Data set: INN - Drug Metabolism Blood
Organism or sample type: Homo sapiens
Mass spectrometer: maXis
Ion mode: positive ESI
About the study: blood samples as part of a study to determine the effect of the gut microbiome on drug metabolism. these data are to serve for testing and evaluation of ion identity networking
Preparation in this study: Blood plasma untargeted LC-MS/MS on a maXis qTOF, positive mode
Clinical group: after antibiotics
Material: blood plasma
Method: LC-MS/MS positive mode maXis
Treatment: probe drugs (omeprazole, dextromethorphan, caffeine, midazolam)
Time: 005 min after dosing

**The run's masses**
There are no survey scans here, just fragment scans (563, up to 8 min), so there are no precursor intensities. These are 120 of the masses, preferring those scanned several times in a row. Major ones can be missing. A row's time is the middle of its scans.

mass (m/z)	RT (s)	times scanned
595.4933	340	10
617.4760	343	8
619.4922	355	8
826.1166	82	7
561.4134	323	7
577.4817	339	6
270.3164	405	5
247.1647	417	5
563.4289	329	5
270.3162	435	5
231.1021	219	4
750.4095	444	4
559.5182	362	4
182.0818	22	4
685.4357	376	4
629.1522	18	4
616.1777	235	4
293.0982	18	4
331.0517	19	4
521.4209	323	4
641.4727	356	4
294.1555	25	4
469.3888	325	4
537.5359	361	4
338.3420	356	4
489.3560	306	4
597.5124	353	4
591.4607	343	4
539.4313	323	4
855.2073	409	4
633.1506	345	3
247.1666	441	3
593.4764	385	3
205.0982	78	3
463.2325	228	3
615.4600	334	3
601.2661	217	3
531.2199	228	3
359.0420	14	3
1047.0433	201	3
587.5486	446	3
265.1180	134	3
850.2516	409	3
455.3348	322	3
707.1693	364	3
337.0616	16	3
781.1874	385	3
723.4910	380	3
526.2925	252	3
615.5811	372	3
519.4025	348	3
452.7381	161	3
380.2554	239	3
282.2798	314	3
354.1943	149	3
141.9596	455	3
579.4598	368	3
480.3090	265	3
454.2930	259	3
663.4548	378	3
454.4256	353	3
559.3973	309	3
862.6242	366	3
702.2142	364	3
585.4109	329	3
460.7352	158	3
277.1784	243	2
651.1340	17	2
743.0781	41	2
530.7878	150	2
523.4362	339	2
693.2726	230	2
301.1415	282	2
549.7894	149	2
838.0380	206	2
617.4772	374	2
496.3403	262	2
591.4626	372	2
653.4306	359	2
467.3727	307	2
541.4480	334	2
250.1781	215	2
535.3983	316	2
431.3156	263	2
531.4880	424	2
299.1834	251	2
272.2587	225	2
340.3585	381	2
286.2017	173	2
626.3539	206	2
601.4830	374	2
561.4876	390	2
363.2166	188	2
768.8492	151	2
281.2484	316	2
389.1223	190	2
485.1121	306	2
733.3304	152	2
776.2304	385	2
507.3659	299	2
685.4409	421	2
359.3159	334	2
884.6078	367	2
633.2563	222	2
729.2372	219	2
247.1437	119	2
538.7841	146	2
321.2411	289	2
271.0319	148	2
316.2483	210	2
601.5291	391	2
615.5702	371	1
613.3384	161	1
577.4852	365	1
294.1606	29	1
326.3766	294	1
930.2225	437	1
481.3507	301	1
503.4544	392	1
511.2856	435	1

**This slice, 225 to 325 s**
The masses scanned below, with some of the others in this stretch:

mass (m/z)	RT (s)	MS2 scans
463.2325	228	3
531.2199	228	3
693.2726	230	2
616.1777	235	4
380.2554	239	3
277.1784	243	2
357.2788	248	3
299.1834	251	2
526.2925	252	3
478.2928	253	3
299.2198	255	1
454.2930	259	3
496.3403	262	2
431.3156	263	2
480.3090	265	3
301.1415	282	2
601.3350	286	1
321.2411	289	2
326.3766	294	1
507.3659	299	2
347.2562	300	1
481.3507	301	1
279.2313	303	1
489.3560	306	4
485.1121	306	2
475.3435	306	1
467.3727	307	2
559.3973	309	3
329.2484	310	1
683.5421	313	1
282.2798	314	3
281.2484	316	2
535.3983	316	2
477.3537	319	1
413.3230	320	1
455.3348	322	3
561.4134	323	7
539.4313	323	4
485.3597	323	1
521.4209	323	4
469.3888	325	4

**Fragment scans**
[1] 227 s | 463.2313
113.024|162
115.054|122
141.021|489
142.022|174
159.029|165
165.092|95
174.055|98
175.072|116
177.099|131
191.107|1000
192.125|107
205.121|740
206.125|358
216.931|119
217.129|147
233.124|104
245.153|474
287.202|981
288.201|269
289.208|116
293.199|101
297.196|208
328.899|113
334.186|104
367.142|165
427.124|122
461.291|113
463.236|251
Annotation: Tentative composition C25H35O8+. A better scan would help confirm this. Confidence 0.77.
Annotated peaks: 463.236 = precursor; 367.142 = C18H23O8+ (C7H12 lost); 293.199 = C14H29O6+; 287.202 = C19H27O2+; 245.153 = C16H21O2+; 205.121 = C13H17O2+; 191.107 = C12H15O2+; 165.092 = C10H13O2+; 159.029 = C6H7O5+; 115.054 = C9H7+; 113.024 = C5H5O3+

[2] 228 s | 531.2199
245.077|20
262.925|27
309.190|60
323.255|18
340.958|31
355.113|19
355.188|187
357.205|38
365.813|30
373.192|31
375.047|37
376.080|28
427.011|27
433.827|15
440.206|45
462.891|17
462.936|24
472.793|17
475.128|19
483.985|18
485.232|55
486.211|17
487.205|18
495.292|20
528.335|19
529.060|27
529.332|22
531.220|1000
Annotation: Tentative composition C26H36NaO10+. A better scan would help confirm this. Confidence 0.83.
Annotated peaks: 531.220 = precursor; 355.188 = C20H28NaO4+; 355.113 = C18H20NaO6+; 309.190 = C14H29O7+; 245.077 = C12H14NaO4+

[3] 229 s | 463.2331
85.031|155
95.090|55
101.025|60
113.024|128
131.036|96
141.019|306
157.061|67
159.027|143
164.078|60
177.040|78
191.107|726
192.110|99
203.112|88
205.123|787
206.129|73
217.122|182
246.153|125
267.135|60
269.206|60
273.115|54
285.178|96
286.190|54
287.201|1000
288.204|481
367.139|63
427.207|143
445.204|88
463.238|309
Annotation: The ion is C25H35O8+. Confidence 0.97.
Annotated peaks: 463.238 = precursor; 427.207 = C25H31O6+ (2 H2O lost); 367.139 = C18H23O8+ (C7H12 lost); 287.201 = C19H27O2+; 273.115 = C16H17O4+; 267.135 = C18H19O2+; 217.122 = C14H17O2+; 205.123 = C13H17O2+; 191.107 = C12H15O2+; 177.040 = C6H9O6+; 159.027 = C6H7O5+; 141.019 = C6H5O4+; 113.024 = C5H5O3+; 101.025 = C4H5O3+

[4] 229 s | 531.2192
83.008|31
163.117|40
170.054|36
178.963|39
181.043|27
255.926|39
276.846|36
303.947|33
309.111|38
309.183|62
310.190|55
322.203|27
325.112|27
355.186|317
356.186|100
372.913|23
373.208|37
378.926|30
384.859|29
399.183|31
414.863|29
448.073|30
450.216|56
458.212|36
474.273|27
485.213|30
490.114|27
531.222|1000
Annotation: The ion is C26H36NaO10+. A better scan would help confirm this. Confidence 0.95.
Annotated peaks: 531.222 = precursor; 485.213 = C25H34NaO8+ (CH2O2 lost); 399.183 = C23H27O6+; 355.186 = C20H28NaO4+; 309.111 = C17H18NaO4+

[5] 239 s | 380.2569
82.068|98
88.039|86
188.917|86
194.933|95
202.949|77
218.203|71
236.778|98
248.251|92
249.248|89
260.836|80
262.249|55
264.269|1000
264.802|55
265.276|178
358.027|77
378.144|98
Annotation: The ion is C18H39NO5P+. Much of the strong signal is not assigned to this ion.

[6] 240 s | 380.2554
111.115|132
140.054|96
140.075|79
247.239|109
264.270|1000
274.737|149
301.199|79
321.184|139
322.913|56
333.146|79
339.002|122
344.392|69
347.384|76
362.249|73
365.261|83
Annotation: The ion is C18H39NO5P+. Much of the strong signal is not assigned to this ion.

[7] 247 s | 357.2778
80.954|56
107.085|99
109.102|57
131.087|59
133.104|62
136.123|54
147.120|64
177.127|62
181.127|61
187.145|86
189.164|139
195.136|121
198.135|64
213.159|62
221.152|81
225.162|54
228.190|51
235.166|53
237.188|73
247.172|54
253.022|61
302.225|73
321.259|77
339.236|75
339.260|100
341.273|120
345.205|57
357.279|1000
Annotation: Tentative composition C24H37O2+.

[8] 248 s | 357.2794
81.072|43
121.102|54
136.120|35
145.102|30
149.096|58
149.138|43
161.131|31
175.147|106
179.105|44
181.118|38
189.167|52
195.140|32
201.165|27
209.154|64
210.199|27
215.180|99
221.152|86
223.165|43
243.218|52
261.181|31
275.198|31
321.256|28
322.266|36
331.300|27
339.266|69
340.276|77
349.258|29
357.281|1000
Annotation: Tentative composition C24H37O2+. Confidence 0.83.
Annotated peaks: 357.281 = precursor; 339.266 = C24H35O+ (H2O lost); 321.256 = C24H33+ (2 H2O lost); 275.198 = C18H27O2+ (C6H10 lost); 221.152 = C14H21O2+; 215.180 = C16H23+; 209.154 = C13H21O2+; 201.165 = C15H21+; 195.140 = C12H19O2+; 179.105 = C11H15O2+; 175.147 = C13H19+; 161.131 = C12H17+; 149.096 = C10H13O+; 145.102 = C11H13+; 121.102 = C9H13+

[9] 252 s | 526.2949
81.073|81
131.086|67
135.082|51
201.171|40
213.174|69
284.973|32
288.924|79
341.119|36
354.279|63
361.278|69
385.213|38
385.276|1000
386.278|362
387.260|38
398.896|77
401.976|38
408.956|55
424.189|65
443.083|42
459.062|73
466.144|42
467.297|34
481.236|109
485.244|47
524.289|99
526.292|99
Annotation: LPE 22:6, C27H44NO7P, [M+H]+; lysophosphatidylethanolamine by its class-specific fragments.
Annotated peaks: 481.236 = C25H38O7P+ (C2H7N lost); 424.189 = C21H31NO6P+; 385.276 = C25H37O3+; 135.082 = C9H11O+; 131.086 = C10H11+

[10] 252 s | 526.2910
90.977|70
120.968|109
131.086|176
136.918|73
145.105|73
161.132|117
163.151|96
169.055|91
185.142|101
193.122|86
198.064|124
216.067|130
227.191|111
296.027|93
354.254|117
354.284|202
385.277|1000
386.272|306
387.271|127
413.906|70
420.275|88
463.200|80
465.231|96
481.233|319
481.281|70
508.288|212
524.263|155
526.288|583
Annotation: LPE 22:6, C27H44NO7P, [M+H]+; lysophosphatidylethanolamine by its class-specific fragments. The chain is known only by its carbons and double bonds.
Annotated peaks: 526.288 = precursor; 508.288 = C27H43NO6P+ (H2O lost); 481.233 = C25H38O7P+ (C2H7N lost); 386.272 = C24H36NO3+; 385.277 = C25H37O3+; 216.067 = C12H10NO3+; 193.122 = C12H17O2+; 161.132 = C12H17+; 131.086 = C10H11+; 120.968 = C2H2O4P+

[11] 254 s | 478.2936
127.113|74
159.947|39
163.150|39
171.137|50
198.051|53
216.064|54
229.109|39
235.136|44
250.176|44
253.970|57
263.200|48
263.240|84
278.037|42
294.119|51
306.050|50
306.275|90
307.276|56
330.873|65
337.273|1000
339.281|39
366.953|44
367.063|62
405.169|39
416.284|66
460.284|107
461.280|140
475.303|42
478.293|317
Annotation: Level 3: LPE 18:2 | C23H44NO7P | [M+H]+.
Annotated peaks: 478.293 = precursor; 460.284 = C23H43NO6P+ (H2O lost); 337.273 = C21H37O3+; 263.200 = C17H27O2+; 198.051 = C5H13NO5P+; 171.137 = C10H19O2+; 127.113 = C8H15O+

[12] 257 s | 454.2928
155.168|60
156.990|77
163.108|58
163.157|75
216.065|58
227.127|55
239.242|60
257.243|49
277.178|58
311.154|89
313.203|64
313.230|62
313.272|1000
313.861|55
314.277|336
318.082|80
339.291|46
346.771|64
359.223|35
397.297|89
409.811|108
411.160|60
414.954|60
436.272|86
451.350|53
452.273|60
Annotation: [M+H]+ of LPE 16:0, C21H44NO7P (rule-based lipid annotation).
Annotated peaks: 313.272 = C19H37O3+; 227.127 = C12H19O4+; 156.990 = C2H6O6P+

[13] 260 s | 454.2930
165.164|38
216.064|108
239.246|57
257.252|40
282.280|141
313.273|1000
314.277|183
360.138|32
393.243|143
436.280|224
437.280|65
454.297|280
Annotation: LPE 16:0, C21H44NO7P, [M+H]+; lysophosphatidylethanolamine by its class-specific fragments.
Annotated peaks: 454.297 = precursor; 436.280 = C21H43NO6P+ (H2O lost); 393.243 = C19H38O6P+ (C2H7NO lost); 313.273 = C19H37O3+; 282.280 = C18H36NO+

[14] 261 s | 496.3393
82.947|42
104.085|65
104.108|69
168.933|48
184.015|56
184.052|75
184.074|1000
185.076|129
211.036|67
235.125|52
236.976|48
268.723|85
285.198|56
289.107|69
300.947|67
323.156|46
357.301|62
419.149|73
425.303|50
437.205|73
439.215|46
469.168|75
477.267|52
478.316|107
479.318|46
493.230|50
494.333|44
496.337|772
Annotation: Level 3: LPC 16:0 | C24H50NO7P | [M+H]+.
Annotated peaks: 425.303 = C21H46O6P+ (C3H5NO lost); 357.301 = C21H41O4+; 211.036 = C6H12O6P+; 184.015 = C7H7NO3P+; 104.108 = C5H14NO+

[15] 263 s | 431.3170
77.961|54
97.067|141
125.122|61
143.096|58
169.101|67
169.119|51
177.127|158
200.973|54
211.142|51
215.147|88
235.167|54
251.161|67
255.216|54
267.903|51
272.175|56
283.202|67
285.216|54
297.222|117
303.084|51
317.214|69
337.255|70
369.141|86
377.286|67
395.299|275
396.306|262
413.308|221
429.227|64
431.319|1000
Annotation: Tentative composition C27H43O4+.

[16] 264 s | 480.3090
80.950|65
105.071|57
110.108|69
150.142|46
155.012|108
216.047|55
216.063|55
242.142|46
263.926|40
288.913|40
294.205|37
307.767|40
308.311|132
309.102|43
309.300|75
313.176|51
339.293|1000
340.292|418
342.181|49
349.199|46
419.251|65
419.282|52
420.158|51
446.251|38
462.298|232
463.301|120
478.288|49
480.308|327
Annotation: Lipid: LPE 18:1 (C23H46NO7P, [M+H]+).
Annotated peaks: 480.308 = precursor; 462.298 = C23H45NO6P+ (H2O lost); 419.251 = C21H40O6P+ (C2H7NO lost); 339.293 = C21H39O3+; 313.176 = C13H30O6P+; 105.071 = C8H9+

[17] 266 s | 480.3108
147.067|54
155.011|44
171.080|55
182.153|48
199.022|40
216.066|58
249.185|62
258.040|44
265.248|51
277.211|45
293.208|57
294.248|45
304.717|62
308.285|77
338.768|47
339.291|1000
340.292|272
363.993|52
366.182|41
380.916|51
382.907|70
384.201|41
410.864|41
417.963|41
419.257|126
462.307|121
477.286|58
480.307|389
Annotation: [M+H]+ of LPE 18:1, C23H46NO7P (rule-based lipid annotation).
Annotated peaks: 480.307 = precursor; 419.257 = C21H40O6P+ (C2H7NO lost); 339.291 = C21H39O3+; 249.185 = C16H25O2+; 182.153 = C11H20NO+

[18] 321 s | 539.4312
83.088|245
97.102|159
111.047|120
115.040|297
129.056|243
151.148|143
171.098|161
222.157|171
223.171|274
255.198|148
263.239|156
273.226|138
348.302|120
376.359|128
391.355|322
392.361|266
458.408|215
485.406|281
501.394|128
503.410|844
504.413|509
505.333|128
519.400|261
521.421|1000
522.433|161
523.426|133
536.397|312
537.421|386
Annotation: Tentative composition C32H59O6+. Confidence 0.55.
Annotated peaks: 521.421 = C32H57O5+ (H2O lost); 503.410 = C32H55O4+ (2 H2O lost); 391.355 = C26H47O2+; 263.239 = C18H31O+; 255.198 = C15H27O3+; 223.171 = C14H23O2+; 151.148 = C11H19+; 129.056 = C6H9O3+; 115.040 = C5H7O3+; 97.102 = C7H13+
Possible structures for C32H58O6 [M+H]+ (probability): 13,20-dioxodotriacontanedioic acid, O=C(O)CCCCCCCCCCCC(=O)CCCCCCC(=O)CCCCCCCCCCCC(=O)O, p=19%; none of these, p=81%

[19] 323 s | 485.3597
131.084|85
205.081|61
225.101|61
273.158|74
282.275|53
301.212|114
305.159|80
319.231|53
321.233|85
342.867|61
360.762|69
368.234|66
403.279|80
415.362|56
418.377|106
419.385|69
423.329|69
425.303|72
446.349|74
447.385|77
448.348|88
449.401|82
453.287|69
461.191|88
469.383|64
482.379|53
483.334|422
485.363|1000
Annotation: Tentative composition C29H50NaO4+. Another ion of the same compound would help confirm this.

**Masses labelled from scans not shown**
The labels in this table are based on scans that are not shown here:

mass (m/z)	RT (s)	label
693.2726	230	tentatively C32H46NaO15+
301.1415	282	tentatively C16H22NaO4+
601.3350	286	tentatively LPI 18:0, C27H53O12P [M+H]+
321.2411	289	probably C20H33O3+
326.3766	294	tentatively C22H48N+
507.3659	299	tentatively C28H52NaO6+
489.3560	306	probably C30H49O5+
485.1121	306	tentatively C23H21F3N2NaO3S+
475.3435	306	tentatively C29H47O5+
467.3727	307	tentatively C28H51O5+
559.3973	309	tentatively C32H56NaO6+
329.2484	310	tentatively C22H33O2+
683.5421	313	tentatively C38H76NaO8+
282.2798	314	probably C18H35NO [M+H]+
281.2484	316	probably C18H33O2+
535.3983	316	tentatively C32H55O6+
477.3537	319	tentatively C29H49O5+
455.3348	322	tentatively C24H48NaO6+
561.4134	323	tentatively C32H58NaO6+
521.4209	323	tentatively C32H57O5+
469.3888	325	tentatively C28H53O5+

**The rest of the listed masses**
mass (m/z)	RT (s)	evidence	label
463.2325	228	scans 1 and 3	tentatively C25H35O8+
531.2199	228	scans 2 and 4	tentatively C26H36NaO10+
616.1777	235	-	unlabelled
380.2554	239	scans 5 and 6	probably C18H39NO5P+ (the spectrum may be mixed)
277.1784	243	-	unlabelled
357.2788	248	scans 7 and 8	tentatively C24H37O2+
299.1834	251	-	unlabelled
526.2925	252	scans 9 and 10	LPE 22:6, C27H44NO7P [M+H]+
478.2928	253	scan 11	LPE 18:2, C23H44NO7P [M+H]+
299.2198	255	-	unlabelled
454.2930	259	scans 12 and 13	LPE 16:0, C21H44NO7P [M+H]+
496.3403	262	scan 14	LPC 16:0, C24H50NO7P [M+H]+
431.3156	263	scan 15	tentatively C27H43O4+
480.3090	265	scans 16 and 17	LPE 18:1, C23H46NO7P [M+H]+
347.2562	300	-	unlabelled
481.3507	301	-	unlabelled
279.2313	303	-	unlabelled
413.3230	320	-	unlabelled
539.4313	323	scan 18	tentatively C32H59O6+
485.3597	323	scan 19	tentatively C29H50NaO4+